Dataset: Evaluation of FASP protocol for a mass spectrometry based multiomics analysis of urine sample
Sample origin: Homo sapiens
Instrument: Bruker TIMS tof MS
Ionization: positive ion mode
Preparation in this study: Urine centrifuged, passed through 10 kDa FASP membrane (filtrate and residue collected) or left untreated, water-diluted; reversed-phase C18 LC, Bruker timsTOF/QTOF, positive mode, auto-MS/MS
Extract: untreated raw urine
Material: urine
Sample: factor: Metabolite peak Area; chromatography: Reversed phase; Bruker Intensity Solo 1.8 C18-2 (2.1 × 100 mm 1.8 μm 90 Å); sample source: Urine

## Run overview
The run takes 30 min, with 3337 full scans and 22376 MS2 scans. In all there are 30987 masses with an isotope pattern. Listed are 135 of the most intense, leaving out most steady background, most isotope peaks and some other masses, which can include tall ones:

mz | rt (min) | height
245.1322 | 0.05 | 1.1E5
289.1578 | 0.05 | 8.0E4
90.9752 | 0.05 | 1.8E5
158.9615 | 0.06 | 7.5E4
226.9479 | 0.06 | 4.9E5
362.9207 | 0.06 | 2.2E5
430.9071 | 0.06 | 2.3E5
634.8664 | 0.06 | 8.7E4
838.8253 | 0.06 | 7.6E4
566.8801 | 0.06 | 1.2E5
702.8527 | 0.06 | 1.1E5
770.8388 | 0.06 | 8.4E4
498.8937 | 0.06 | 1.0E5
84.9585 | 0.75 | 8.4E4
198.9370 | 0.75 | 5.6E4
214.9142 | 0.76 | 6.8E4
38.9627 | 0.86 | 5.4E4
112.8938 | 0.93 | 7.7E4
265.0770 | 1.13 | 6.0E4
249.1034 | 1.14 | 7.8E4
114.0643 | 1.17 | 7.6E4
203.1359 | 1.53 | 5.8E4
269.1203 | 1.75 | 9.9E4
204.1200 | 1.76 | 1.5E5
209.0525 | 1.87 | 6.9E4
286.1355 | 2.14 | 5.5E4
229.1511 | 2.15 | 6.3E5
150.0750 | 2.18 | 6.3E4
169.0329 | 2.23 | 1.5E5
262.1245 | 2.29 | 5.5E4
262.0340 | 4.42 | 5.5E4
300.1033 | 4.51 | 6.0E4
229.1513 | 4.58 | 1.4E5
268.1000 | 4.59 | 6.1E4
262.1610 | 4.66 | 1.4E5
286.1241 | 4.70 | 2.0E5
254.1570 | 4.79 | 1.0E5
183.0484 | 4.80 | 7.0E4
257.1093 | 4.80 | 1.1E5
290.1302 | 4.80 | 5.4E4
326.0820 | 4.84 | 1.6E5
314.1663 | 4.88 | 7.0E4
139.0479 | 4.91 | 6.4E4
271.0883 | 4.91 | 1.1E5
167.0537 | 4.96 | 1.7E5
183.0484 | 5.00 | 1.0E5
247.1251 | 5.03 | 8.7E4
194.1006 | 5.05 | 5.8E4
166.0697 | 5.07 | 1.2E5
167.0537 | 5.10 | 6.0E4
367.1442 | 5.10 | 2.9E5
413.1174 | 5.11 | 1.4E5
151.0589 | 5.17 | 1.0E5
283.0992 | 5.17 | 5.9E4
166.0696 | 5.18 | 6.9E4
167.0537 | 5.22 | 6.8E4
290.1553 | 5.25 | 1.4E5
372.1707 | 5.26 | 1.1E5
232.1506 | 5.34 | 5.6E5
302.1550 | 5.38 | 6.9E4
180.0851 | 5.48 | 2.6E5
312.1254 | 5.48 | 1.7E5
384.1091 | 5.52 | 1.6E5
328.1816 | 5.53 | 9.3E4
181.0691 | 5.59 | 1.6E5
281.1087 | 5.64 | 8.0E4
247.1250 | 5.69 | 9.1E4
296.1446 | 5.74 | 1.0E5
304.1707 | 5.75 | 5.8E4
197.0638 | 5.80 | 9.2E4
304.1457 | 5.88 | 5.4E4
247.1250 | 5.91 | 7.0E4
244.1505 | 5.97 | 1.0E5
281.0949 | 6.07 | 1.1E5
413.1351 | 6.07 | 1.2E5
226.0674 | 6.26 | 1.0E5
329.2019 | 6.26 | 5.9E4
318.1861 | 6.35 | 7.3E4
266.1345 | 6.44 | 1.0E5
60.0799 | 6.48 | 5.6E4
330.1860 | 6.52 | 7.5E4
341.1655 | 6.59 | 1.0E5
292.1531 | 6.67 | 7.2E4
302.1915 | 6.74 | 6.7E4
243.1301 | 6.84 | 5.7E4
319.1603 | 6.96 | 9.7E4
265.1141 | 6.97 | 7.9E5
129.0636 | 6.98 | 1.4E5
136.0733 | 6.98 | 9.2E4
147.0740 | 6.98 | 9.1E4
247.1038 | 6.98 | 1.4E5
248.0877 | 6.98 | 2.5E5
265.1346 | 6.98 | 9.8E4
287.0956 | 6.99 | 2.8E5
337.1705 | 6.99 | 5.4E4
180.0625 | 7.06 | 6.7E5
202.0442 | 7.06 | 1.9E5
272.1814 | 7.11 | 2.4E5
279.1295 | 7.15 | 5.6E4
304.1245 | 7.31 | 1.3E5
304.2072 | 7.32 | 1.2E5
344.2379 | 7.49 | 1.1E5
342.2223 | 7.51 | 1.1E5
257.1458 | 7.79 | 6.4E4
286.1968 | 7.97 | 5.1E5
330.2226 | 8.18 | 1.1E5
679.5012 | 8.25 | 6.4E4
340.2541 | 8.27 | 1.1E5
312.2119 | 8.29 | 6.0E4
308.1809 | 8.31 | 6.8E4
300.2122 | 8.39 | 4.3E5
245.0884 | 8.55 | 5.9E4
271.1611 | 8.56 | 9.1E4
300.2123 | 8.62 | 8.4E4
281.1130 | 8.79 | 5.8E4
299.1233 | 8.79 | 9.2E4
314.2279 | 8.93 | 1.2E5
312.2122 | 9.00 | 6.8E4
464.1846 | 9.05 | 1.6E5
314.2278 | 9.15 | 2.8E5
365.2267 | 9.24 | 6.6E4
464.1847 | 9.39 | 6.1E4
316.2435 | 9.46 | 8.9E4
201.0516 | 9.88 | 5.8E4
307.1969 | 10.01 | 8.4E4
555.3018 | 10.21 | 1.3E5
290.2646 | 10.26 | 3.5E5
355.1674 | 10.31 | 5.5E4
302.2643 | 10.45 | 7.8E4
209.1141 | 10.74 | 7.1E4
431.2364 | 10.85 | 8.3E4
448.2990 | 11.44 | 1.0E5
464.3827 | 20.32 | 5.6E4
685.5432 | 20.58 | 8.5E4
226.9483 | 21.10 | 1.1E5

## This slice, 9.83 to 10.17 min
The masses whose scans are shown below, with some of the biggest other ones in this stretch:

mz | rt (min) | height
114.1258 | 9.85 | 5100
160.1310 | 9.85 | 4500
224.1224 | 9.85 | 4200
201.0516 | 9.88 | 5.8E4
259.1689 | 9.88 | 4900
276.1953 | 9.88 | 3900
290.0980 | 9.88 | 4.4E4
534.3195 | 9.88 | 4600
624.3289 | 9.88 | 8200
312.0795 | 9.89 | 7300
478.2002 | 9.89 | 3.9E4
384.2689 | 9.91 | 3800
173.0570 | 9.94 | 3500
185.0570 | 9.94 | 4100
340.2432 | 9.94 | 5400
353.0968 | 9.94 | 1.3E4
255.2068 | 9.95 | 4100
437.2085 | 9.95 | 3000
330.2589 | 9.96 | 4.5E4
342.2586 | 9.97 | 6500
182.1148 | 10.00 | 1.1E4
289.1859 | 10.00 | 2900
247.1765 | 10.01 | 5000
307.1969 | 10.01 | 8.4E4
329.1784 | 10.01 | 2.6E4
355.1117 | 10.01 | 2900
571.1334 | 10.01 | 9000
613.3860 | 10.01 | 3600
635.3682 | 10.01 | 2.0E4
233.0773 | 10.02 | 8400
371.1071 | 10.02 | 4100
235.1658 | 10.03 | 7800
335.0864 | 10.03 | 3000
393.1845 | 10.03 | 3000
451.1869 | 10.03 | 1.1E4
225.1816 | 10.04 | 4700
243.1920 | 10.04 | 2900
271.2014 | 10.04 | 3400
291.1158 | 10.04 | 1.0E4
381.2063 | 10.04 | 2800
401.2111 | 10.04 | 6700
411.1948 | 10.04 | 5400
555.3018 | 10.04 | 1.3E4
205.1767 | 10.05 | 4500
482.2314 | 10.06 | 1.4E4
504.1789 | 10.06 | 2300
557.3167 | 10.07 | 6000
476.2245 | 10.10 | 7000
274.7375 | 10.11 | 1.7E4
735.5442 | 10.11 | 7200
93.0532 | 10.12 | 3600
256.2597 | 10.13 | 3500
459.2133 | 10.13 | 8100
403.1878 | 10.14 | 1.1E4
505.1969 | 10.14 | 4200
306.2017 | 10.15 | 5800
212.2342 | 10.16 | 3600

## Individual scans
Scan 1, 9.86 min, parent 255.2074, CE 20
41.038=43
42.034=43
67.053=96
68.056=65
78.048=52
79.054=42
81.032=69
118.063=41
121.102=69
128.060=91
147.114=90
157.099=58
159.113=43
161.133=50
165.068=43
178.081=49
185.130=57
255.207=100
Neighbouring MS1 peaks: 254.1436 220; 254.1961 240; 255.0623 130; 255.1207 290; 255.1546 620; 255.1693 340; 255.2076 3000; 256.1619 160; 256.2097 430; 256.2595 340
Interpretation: Ion formula probably C19H27+. Possibly formed in the source. Estimated probability 0.69.
Annotated peaks:
  255.207 = precursor
  185.130 = C14H17+ (C5H10 lost)
  161.133 = C12H17+ (C7H10 lost)
  157.099 = C12H13+ (C7H14 lost)
  147.114 = C11H15+ (C8H12 lost)
  121.102 = C9H13+ (C10H14 lost)
  79.054 = C6H7+ (C13H20 lost)
  67.053 = C5H7+ (C14H20 lost)
  41.038 = C3H5+

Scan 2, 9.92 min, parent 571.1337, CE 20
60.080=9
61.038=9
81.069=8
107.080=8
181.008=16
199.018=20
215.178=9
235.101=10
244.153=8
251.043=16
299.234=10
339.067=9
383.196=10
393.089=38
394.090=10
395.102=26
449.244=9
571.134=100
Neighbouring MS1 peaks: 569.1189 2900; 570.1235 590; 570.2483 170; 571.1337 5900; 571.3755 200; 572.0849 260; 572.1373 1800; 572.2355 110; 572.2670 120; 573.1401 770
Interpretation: Ion formula probably C26H28NaO13+. A better scan would help confirm this. Estimated probability 0.77.
Annotated peaks:
  571.134 = precursor
  393.089 = C20H18NaO7+ (C6H10O6 lost)
  181.008 = C6H6NaO5+

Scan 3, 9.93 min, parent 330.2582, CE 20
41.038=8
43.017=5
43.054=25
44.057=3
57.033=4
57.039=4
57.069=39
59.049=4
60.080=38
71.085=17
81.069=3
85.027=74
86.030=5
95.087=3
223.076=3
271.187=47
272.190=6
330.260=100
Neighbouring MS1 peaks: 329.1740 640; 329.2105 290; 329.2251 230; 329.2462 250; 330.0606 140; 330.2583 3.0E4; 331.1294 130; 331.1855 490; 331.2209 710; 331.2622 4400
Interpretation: Tentatively the lipid CAR 11:0 (C18H35NO4, [M+H]+). Estimated probability 0.70.
Annotated peaks:
  330.260 = precursor
  271.187 = C15H27O4+ (C3H9N lost)
  85.027 = C4H5O2+
  71.085 = C5H11+
  60.080 = C3H10N+
  59.049 = C3H7O+
  57.069 = C4H9+
  57.033 = C3H5O+
  43.054 = C3H7+
  43.017 = C2H3O+
  41.038 = C3H5+

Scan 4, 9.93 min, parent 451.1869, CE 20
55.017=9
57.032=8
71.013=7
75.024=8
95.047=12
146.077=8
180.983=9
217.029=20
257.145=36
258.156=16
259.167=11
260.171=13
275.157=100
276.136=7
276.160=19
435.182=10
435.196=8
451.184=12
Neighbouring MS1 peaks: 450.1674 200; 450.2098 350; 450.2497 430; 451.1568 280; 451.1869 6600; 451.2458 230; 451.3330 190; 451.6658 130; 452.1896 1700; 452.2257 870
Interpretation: Ion formula probably C21H32NaO9+. A better scan would help confirm this. Estimated probability 0.79.
Annotated peaks:
  275.157 = C15H24NaO3+ (C6H8O6 lost)
  71.013 = C3H3O2+
  57.032 = C3H5O+

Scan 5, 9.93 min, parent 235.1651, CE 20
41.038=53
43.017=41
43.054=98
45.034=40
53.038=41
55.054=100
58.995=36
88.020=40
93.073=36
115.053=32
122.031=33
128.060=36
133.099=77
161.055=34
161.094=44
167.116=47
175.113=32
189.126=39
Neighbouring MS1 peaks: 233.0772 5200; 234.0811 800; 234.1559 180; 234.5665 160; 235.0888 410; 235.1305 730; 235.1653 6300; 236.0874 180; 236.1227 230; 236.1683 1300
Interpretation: The ion is C15H23O2+. A better scan would help confirm this. Estimated probability 0.95.
Annotated peaks:
  189.126 = C13H17O+ (C2H6O lost)
  175.113 = C12H15O+ (C3H8O lost)
  161.094 = C11H13O+ (C4H10O lost)
  133.099 = C10H13+ (C5H10O2 lost)
  115.053 = C9H7+
  55.054 = C4H7+ (C11H16O2 lost)
  53.038 = C4H5+ (C11H18O2 lost)
  45.034 = C2H5O+ (C13H18O lost)
  43.054 = C3H7+ (C12H16O2 lost)
  43.017 = C2H3O+ (C13H20O lost)
  41.038 = C3H5+ (C12H18O2 lost)

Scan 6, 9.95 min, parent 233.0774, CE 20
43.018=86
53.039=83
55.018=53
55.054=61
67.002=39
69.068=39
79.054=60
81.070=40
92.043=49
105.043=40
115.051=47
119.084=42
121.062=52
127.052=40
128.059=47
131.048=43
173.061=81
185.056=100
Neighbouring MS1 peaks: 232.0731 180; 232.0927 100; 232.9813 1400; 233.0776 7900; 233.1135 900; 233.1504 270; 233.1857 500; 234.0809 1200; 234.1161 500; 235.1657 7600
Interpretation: Ion formula probably C11H14NaO4+. A better scan would help confirm this. Estimated probability 0.85.
Annotated peaks:
  185.056 = C10H10NaO2+ (CH4O2 lost)
  173.061 = C11H9O2+
  81.070 = C6H9+ (C5H5NaO4 lost)
  79.054 = C6H7+ (C5H7NaO4 lost)
  69.068 = C5H9+ (C6H5NaO4 lost)
  55.054 = C4H7+ (C7H7NaO4 lost)
  55.018 = C3H3O+ (C8H11NaO3 lost)
  53.039 = C4H5+ (C7H9NaO4 lost)
  43.018 = C2H3O+ (C9H11NaO3 lost)

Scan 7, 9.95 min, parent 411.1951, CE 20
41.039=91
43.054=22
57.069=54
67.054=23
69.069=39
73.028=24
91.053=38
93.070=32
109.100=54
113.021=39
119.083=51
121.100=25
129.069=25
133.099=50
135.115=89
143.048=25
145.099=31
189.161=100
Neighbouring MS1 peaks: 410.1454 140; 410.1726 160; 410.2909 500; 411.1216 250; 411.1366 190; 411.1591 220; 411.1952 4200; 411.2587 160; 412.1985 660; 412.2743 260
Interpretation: Ion formula probably C21H31O8+. A better scan would help confirm this. Estimated probability 0.72.
Annotated peaks:
  189.161 = C14H21+
  145.099 = C11H13+
  143.048 = C10H7O+
  135.115 = C10H15+
  133.099 = C10H13+
  129.069 = C10H9+
  121.100 = C9H13+
  113.021 = C5H5O3+
  109.100 = C8H13+
  93.070 = C7H9+
  91.053 = C7H7+
  73.028 = C3H5O2+
  69.069 = C5H9+
  67.054 = C5H7+
  57.069 = C4H9+
  43.054 = C3H7+
  41.039 = C3H5+

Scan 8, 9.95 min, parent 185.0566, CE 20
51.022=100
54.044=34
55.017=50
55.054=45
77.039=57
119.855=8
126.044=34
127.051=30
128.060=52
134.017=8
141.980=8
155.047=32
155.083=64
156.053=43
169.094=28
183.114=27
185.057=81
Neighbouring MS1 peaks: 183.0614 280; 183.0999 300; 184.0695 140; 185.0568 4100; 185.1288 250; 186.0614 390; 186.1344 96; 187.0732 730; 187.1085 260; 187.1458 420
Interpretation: Ion formula probably C12H9O2+. A better scan would help confirm this. Estimated probability 0.80.
Annotated peaks:
  185.057 = precursor
  155.047 = C11H7O+ (CH2O lost)
  77.039 = C6H5+ (C6H4O2 lost)
  55.017 = C3H3O+ (C9H6O lost)
  51.022 = C4H3+ (C8H6O2 lost)

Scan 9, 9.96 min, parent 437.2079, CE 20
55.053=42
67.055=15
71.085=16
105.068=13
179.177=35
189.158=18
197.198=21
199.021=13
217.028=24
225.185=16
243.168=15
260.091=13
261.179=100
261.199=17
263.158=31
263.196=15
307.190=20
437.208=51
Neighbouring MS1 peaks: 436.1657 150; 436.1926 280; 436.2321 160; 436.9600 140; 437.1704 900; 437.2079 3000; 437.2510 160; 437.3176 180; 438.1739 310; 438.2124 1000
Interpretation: Losses from the precursor: C6H8O6 to 261.179. Small ions: 71.085 C5H11+, 67.055 C5H7+, 55.053 C4H7+. No formula scored well. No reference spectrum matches.

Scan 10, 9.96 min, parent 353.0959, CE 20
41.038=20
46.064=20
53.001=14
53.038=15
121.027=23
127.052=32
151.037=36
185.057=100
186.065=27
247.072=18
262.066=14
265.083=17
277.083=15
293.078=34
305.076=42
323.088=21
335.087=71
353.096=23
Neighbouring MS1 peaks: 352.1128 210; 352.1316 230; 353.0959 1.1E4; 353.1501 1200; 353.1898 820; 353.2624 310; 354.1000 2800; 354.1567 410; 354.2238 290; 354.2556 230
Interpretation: Ion formula probably C20H17O6+. A better scan would help confirm this. Estimated probability 0.82.
Annotated peaks:
  353.096 = precursor
  335.087 = C20H15O5+ (H2O lost)
  323.088 = C19H15O5+ (CH2O lost)
  293.078 = C18H13O4+ (C2H4O2 lost)
  277.083 = C18H13O3+ (C2H4O3 lost)
  265.083 = C17H13O3+ (C3H4O3 lost)
  247.072 = C17H11O2+ (C3H6O4 lost)
  185.057 = C12H9O2+ (C8H8O4 lost)
  151.037 = C8H7O3+
  121.027 = C7H5O2+
  53.038 = C4H5+
  53.001 = C3HO+
  41.038 = C3H5+

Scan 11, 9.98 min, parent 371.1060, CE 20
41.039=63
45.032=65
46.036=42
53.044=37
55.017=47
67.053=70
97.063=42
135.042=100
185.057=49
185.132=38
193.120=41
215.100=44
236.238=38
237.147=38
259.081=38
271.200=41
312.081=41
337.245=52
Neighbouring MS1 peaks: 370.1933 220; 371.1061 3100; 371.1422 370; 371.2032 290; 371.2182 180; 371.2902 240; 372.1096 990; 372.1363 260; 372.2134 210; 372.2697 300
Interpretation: Small ions: 55.017 C3H3O+, 45.032 C2H5O+, 41.039 C3H5+. Tentative formulas, best first: C15H19N2O9+ 0.27. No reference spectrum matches.

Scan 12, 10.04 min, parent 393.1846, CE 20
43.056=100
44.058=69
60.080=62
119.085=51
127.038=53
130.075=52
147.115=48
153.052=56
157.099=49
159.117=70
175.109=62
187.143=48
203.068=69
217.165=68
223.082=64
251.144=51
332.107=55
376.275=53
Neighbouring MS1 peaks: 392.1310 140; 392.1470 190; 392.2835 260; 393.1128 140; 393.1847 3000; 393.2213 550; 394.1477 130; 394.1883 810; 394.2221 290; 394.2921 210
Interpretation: Small ions: 60.080 C3H10N+, 43.056 C3H7+. No formula scored well. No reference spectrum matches.

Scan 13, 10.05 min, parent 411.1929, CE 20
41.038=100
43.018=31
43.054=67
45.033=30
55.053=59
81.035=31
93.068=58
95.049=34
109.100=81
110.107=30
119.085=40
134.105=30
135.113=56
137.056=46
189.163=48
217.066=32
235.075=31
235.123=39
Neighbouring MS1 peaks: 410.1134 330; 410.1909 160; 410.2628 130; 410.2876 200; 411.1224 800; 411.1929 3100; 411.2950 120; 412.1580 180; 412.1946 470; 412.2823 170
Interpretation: Small ions: 55.053 C4H7+, 45.033 C2H5O+, 43.054 C3H7+, 43.018 C2H3O+, 41.038 C3H5+. Tentative formulas, best first: C20H31N2O5S+ 0.13. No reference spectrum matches.

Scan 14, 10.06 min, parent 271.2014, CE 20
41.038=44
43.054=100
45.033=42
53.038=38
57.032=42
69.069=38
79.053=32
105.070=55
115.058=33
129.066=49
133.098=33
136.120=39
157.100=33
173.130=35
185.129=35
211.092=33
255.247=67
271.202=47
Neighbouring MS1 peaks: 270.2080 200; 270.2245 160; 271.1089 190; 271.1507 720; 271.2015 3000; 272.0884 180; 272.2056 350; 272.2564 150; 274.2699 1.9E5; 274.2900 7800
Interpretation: Small ions: 69.069 C5H9+, 57.032 C3H5O+, 45.033 C2H5O+, 43.054 C3H7+, 41.038 C3H5+. No formula scored well. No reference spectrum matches.

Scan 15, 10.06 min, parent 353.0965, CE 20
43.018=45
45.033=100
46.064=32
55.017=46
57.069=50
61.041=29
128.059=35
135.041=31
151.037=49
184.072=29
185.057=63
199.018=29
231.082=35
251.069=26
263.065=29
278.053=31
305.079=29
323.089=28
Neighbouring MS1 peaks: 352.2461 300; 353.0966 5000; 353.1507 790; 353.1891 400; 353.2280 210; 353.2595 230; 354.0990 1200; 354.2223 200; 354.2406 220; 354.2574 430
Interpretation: Ion formula probably C20H17O6+. A better scan would help confirm this. Estimated probability 0.81.
Annotated peaks:
  323.089 = C19H15O5+ (CH2O lost)
  305.079 = C19H13O4+ (CH4O2 lost)
  251.069 = C16H11O3+ (C4H6O3 lost)
  185.057 = C12H9O2+ (C8H8O4 lost)
  151.037 = C8H7O3+
  57.069 = C4H9+
  55.017 = C3H3O+
  45.033 = C2H5O+
  43.018 = C2H3O+

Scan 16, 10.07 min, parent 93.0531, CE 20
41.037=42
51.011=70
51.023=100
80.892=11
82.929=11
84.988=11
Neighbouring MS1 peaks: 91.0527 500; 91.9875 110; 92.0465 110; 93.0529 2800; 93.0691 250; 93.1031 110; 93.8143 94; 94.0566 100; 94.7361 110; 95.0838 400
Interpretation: Ion formula probably C3H9O3+. A better scan would help confirm this. Some main peaks are unassigned, so the spectrum may be mixed.

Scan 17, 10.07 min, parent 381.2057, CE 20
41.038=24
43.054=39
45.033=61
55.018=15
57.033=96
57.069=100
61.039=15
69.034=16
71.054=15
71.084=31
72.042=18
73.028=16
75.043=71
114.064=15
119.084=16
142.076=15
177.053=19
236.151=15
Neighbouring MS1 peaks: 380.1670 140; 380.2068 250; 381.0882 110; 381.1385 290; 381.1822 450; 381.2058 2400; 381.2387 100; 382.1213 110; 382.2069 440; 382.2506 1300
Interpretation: Small ions: 75.043 C3H7O2+, 73.028 C3H5O2+, 71.084 C5H11+, 57.069 C4H9+, 57.033 C3H5O+, 55.018 C3H3O+, 45.033 C2H5O+, 43.054 C3H7+, 41.038 C3H5+. No formula scored well. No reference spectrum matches.

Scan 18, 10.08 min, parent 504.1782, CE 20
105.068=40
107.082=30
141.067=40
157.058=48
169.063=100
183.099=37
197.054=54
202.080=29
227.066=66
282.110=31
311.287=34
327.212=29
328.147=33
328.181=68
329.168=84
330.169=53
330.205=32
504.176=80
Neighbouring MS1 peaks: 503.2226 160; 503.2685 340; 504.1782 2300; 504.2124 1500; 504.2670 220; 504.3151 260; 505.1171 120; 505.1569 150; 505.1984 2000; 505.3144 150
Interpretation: Losses from the precursor: C6H8O6 to 328.147. No formula scored well. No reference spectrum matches.

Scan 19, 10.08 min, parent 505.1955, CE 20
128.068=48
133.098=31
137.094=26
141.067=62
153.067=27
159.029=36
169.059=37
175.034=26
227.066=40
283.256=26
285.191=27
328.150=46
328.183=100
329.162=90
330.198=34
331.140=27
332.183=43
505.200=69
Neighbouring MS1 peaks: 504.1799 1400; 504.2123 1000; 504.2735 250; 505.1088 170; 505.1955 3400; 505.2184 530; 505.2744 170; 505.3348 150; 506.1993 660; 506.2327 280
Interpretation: Losses from the precursor: C6H8O6 to 329.162. No formula scored well. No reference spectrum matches.

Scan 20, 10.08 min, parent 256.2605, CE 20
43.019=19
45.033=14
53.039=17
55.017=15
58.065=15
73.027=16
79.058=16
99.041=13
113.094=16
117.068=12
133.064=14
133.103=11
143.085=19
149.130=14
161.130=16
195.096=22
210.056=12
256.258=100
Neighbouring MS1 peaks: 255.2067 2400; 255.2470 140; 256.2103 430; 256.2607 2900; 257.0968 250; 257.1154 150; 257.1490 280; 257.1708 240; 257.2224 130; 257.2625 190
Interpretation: Small ions: 58.065 C3H8N+, 55.017 C3H3O+, 53.039 C4H5+, 45.033 C2H5O+, 43.019 C2H3O+. No formula scored well. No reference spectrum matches.

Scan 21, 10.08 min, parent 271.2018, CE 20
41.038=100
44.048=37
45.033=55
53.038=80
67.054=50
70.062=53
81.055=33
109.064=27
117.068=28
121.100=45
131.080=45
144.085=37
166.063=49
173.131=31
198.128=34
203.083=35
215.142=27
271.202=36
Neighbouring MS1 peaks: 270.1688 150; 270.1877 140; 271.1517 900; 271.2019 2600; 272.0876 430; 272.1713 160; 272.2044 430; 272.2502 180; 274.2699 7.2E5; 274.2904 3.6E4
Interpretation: Losses from the precursor: C4H8 to 215.142. Small ions: 45.033 C2H5O+, 44.048 C2H6N+, 41.038 C3H5+. No formula scored well. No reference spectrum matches.

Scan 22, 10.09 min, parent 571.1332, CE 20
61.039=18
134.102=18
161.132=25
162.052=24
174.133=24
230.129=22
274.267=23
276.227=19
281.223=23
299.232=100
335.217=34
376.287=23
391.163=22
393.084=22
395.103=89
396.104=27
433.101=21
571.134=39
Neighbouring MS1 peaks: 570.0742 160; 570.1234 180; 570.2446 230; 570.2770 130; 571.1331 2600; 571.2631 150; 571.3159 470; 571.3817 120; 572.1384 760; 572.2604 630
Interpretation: Ion formula probably C26H28NaO13+. A better scan would help confirm this. Some main peaks are unassigned, so the spectrum may be mixed.

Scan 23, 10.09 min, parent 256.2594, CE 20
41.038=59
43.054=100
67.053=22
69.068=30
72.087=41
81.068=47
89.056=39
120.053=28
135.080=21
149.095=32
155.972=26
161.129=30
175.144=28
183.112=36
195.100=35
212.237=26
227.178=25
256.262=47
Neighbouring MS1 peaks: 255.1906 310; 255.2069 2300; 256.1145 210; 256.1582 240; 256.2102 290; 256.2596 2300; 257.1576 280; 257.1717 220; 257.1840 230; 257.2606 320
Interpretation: The ion is C16H34NO+. A better scan would help confirm this. Some main peaks are unassigned, so the spectrum may be mixed.

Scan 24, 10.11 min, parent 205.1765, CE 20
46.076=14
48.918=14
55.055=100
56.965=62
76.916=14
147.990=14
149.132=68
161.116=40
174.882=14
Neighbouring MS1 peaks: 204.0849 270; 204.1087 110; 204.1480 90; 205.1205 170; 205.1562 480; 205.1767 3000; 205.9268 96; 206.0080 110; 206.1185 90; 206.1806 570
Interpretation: Ion formula probably C11H25O3+. A better scan would help confirm this.

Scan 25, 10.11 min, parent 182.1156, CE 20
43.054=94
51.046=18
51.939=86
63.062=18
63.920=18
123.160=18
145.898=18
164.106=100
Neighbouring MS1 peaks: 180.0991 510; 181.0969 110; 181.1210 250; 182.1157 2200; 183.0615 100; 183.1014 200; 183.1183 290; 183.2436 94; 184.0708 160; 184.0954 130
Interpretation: Ion formula probably C10H16NO2+. Estimated probability 0.85.
Annotated peaks:
  164.106 = C10H14NO+ (H2O lost)
  43.054 = C3H7+ (C7H9NO2 lost)
Possible structures for C10H15NO2 [M+H]+ (probability):
  Etilefrine, CCNCC(O)c1cccc(O)c1 0.40
  Oxilofrine, CNC(C)C(O)c1ccc(O)cc1 0.06
  none of these 0.54

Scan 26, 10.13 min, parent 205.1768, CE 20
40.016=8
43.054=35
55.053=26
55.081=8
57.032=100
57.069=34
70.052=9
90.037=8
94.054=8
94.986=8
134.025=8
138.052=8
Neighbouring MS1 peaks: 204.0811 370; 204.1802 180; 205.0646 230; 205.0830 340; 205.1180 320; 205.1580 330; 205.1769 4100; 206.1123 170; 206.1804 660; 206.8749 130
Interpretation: Tentatively the lipid MG O-8:0 (C11H24O3, [M+H]+). A better scan would help confirm this. Estimated probability 0.62.
Annotated peaks:
  57.069 = C4H9+ (C7H16O3 lost)
  57.032 = C3H5O+
  55.053 = C4H7+
  43.054 = C3H7+ (C8H18O3 lost)

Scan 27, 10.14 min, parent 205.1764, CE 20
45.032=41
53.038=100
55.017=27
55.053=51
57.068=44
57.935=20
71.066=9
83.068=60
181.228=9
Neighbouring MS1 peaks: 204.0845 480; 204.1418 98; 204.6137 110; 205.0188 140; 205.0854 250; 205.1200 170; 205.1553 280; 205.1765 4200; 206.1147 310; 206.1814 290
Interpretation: Tentatively the lipid MG O-8:0 (C11H24O3, [M+H]+). A better scan would help confirm this. Estimated probability 0.62.
Annotated peaks:
  57.068 = C4H9+ (C7H16O3 lost)
  55.053 = C4H7+
  55.017 = C3H3O+
  53.038 = C4H5+
  45.032 = C2H5O+ (C9H20O2 lost)

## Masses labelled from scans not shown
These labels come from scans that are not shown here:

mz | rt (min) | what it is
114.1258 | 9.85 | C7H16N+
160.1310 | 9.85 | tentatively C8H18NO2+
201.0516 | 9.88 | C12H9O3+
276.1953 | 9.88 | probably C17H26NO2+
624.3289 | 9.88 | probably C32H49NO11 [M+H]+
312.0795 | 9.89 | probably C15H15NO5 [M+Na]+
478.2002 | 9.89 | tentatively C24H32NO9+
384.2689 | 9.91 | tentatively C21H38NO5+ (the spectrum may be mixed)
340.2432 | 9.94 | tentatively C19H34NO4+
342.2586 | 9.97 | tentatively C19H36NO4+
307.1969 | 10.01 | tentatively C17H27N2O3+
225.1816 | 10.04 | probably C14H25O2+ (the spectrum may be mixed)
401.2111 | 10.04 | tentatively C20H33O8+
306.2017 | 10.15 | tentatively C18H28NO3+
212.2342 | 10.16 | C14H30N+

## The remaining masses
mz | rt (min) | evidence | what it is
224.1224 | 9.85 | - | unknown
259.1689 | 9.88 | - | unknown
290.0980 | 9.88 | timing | probably [M+H]+ of the molecule that gives 312.0795 (C15H15NO5)
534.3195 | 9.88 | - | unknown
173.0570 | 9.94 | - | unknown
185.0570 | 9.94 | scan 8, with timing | C12H9O2+, probably an in-source fragment of the molecule that gives 353.0968 (tentatively C20H17O6+)
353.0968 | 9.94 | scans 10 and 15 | tentatively C20H17O6+
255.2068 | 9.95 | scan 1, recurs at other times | tentatively C19H27+ (perhaps background, or a peak's tail)
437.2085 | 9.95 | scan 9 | unknown
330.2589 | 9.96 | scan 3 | tentatively CAR 11:0, C18H35NO4 [M+H]+
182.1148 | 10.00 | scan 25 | tentatively C10H16NO2+
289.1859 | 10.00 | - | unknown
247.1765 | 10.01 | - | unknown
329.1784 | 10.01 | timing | probably [M+Na]+ of the molecule that gives 307.1969 (tentatively C17H26N2O3)
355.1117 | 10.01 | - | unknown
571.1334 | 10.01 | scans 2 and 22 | tentatively C26H28NaO13+
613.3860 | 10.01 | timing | probably [2M+H]+ of the molecule that gives 307.1969 (tentatively C17H26N2O3)
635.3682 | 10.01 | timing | probably [2M+Na]+ of the molecule that gives 307.1969 (tentatively C17H26N2O3)
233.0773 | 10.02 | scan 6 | tentatively C11H14NaO4+
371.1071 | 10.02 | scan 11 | unknown
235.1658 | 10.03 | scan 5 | probably C15H23O2+
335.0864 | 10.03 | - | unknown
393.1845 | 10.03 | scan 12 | unknown
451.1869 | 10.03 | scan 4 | tentatively C21H32NaO9+
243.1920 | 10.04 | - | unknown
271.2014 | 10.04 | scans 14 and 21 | unknown
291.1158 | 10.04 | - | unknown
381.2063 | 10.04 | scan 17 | unknown
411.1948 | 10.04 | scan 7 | tentatively C21H31O8+
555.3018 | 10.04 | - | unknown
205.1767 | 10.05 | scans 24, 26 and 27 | tentatively MG O-8:0, C11H24O3 [M+H]+
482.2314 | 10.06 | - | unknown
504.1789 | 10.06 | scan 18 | unknown
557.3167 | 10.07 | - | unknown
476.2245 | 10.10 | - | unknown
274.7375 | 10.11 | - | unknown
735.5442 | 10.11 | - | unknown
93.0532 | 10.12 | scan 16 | tentatively C3H9O3+ (the spectrum may be mixed)
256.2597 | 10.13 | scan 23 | probably C16H34NO+ (the spectrum may be mixed)
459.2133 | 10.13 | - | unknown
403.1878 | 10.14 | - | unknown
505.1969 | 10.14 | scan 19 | unknown

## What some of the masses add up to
- At 9.89 min, 2 masses probably come from one molecule, C15H15NO5: 312.0795 [M+Na]+ and 290.0980 [M+H]+.
- At 10.01 min, 4 masses probably come from one molecule, C17H26N2O3: 307.1969 [M+H]+, 329.1784 [M+Na]+, 613.3860 [2M+H]+ and 635.3682 [2M+Na]+.